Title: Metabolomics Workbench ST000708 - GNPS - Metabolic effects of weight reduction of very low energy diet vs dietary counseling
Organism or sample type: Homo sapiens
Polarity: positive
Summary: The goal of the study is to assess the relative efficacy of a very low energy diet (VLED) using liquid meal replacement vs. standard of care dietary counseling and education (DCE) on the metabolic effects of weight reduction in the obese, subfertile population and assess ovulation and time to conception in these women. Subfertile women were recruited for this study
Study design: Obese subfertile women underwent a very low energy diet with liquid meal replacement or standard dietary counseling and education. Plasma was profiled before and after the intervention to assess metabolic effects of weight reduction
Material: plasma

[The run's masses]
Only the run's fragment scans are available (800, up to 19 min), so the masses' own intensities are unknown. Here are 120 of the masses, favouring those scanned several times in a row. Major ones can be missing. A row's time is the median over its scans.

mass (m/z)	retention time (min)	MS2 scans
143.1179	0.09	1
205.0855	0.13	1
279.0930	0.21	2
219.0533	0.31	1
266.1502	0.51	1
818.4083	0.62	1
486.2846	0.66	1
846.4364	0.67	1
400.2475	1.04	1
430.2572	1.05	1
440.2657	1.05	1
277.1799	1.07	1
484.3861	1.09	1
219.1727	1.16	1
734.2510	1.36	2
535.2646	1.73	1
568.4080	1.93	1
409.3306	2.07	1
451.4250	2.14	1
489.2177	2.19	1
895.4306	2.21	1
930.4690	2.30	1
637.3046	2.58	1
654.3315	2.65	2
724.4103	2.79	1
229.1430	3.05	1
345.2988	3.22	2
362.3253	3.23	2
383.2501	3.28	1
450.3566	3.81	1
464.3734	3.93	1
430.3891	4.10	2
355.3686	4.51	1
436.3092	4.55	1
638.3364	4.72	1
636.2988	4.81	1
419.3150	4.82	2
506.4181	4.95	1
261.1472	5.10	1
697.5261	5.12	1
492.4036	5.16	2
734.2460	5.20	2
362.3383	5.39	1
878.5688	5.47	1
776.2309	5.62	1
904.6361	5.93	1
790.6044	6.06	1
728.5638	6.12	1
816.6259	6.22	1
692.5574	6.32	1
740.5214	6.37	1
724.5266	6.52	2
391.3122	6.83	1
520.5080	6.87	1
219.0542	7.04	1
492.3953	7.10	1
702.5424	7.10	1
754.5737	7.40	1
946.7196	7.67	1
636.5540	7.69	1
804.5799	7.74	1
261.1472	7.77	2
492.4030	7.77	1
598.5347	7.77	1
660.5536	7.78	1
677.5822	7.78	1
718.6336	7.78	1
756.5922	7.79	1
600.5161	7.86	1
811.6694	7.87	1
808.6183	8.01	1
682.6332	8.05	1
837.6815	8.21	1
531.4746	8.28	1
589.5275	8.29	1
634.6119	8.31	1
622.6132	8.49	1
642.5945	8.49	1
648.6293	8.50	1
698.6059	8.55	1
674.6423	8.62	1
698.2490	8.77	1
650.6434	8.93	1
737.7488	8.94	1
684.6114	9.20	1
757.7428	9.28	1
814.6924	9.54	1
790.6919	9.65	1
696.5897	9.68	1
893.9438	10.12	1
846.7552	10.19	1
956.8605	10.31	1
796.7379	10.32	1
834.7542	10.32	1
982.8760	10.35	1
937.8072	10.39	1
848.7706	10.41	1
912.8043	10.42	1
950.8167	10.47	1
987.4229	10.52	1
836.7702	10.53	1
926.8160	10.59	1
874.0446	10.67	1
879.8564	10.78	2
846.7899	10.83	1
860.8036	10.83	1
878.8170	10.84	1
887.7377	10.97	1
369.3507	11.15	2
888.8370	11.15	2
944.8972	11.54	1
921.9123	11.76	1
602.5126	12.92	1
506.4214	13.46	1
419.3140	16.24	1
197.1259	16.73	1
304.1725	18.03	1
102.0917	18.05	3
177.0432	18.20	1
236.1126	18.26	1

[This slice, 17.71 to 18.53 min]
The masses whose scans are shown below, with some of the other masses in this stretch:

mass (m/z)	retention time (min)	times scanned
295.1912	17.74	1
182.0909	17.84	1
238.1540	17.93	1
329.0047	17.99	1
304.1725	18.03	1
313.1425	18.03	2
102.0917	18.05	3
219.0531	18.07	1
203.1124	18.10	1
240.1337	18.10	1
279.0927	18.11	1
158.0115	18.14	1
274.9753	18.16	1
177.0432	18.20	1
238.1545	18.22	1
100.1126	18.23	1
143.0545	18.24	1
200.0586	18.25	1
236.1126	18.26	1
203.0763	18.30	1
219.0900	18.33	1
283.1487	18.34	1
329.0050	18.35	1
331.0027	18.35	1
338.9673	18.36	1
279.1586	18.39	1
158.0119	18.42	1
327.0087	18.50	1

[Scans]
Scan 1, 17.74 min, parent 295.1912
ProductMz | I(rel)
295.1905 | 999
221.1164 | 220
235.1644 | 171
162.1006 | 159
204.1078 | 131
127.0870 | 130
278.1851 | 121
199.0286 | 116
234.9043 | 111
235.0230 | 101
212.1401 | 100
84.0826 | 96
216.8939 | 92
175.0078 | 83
No confident match or formula.

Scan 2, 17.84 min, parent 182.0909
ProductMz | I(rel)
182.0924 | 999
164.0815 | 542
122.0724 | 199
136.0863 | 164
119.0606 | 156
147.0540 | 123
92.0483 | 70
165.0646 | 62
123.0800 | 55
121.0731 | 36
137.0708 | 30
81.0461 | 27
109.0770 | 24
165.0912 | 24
Likely formula C8H11N3O2 ([M+H]+, ion C8H12N3O2+). Estimated probability 0.90.
Fragment ions: 92.0483 = C6H6N+ (loss of C2H6N2O2); 119.0606 = C7H7N2+ (loss of CH5NO2); 136.0863 = C7H10N3+ (loss of CH2O2); 137.0708 = C7H9N2O+ (loss of CH3NO); 164.0815 = C8H10N3O+ (loss of H2O); 165.0646 = C8H9N2O2+ (loss of NH3); 182.0924 = precursor

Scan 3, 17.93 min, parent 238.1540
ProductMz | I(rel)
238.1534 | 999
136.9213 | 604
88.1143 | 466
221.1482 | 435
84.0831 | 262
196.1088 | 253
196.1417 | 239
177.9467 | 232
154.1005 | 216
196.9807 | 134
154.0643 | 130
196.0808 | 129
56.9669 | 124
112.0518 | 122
No confident match or formula.

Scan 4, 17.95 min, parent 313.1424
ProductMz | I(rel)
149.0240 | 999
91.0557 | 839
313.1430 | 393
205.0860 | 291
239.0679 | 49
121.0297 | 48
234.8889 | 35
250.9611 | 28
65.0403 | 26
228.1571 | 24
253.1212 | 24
Likely Benzyl butyl phthalate, CCCCOC(=O)c1ccccc1C(=O)OCc1ccccc1 or a close isomer (C19H20O4, [M+H]+). Estimated probability 0.74. Class: Benzene and substituted derivatives. A better scan would help confirm this.
Fragment ions: 149.0240 = C8H5O3+; 205.0860 = C12H13O3+; 313.1430 = precursor

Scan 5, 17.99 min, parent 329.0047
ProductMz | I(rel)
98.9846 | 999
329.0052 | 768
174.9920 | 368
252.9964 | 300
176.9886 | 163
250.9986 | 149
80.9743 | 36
Ion formula probably C9H19Cl3O4P+. The selected precursor is its M+2 isotope peak.

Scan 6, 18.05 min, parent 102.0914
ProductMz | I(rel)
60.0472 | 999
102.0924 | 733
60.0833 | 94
Ion formula probably C5H12NO+.

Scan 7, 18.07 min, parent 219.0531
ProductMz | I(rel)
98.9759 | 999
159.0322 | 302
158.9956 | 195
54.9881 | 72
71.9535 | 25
Likely metal adduct ion. Estimated probability 0.60.

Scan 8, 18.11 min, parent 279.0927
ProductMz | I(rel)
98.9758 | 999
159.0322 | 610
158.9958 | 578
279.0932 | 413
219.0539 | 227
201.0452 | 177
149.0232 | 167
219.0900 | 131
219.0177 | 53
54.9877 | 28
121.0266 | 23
The ion is C18H16OP+. Some main peaks are unassigned, so the spectrum may be mixed.

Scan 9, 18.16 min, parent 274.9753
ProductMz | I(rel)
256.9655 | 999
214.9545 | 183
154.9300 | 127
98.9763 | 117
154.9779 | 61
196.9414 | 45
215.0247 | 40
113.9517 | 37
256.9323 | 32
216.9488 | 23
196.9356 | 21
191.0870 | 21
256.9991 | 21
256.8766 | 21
Likely inorganic or metal-containing ion. Estimated probability 0.80.

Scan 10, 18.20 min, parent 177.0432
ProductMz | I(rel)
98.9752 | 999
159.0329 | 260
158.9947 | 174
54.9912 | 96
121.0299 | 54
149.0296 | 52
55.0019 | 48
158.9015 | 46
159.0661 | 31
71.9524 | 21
Likely metal adduct ion. Estimated probability 0.84.

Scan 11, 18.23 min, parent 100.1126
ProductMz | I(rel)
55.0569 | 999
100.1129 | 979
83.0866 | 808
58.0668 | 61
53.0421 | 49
The ion is C6H14N+.

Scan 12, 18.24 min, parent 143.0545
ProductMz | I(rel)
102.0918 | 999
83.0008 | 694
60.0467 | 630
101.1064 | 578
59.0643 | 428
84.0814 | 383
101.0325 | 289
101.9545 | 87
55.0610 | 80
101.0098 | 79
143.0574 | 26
Unassigned.

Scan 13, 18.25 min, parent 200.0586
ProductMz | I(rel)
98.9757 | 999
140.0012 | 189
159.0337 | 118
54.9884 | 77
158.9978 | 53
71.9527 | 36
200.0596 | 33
Reads as calcium adduct ion (CaC7H14NO3+). Estimated probability 0.58.

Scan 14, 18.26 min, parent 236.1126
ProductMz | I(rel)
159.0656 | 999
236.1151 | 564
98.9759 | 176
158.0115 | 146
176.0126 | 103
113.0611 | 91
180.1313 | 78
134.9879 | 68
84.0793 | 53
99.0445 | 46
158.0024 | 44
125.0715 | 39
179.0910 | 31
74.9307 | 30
Formula candidates: C9H18NO6+ 0.14.

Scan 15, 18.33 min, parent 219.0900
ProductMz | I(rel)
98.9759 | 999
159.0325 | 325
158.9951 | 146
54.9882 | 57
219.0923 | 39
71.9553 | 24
Likely metal adduct ion. Estimated probability 0.71.

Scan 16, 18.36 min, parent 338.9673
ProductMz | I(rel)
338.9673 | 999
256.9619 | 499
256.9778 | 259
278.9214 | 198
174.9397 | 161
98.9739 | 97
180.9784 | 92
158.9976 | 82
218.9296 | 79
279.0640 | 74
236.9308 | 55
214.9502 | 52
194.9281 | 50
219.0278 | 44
Likely inorganic or metal-containing ion. Estimated probability 0.65.

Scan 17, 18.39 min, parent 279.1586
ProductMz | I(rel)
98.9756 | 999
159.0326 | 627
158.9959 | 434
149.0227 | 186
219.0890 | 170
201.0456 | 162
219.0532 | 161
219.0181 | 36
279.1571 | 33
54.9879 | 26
Reads as calcium adduct ion (CaC10H27N2O4+). Estimated probability 0.73.

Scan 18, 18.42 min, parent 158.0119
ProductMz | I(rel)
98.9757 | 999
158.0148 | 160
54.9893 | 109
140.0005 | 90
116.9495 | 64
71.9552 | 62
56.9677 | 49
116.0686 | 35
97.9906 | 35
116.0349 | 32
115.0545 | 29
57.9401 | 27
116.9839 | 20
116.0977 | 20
Likely inorganic or metal-containing ion. Estimated probability 0.80.

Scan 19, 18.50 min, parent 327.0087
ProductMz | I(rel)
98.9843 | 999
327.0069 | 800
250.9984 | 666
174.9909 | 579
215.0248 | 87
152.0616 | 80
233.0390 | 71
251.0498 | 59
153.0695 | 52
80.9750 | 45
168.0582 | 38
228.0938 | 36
Likely formula C9H18Cl3O4P ([M+H]+, ion C9H19Cl3O4P+). Estimated probability 0.88.
Ranked candidates for C9H18Cl3O4P [M+H]+: 0.15 Tris(1-chloro-2-propyl)phosphate, CC(CCl)OP(=O)(OC(C)CCl)OC(C)CCl; 0.03 Tris(3-chloropropyl) phosphate, O=P(OCCCCl)(OCCCCl)OCCCCl; 0.82 not listed
Fragment ions: 174.9909 = C3H9ClO4P+; 327.0069 = precursor

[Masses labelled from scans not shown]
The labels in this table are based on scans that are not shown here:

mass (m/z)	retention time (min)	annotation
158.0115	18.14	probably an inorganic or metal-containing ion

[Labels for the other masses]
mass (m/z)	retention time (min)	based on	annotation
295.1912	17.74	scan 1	unassigned
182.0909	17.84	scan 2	probably C8H11N3O2 [M+H]+
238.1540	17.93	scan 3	unassigned
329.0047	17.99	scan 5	perhaps an isotope peak of C9H19Cl3O4P+
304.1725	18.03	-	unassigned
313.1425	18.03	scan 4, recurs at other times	likely Benzyl butyl phthalate or an isomer, C19H20O4 [M+H]+, usually a lab contaminant (perhaps background, or a peak's tail)
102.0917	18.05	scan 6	tentatively C5H12NO+
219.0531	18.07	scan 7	probably a metal adduct ion
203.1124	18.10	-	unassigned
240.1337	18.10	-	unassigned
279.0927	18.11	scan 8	probably C18H16OP+ (the spectrum may be mixed)
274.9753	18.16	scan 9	probably an inorganic or metal-containing ion
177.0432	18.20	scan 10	probably a metal adduct ion
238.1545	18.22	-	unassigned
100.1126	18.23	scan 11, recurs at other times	probably C6H14N+ (perhaps background, or a peak's tail)
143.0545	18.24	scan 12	unassigned
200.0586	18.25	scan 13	probably a calcium adduct ion
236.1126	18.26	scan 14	unassigned
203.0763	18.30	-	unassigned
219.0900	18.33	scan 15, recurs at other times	probably a metal adduct ion (perhaps background, or a peak's tail)
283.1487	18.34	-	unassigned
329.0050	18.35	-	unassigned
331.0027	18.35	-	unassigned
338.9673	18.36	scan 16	probably an inorganic or metal-containing ion
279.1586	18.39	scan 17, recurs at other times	probably a calcium adduct ion (perhaps background, or a peak's tail)
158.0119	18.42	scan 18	probably an inorganic or metal-containing ion
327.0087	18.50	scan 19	probably C9H18Cl3O4P [M+H]+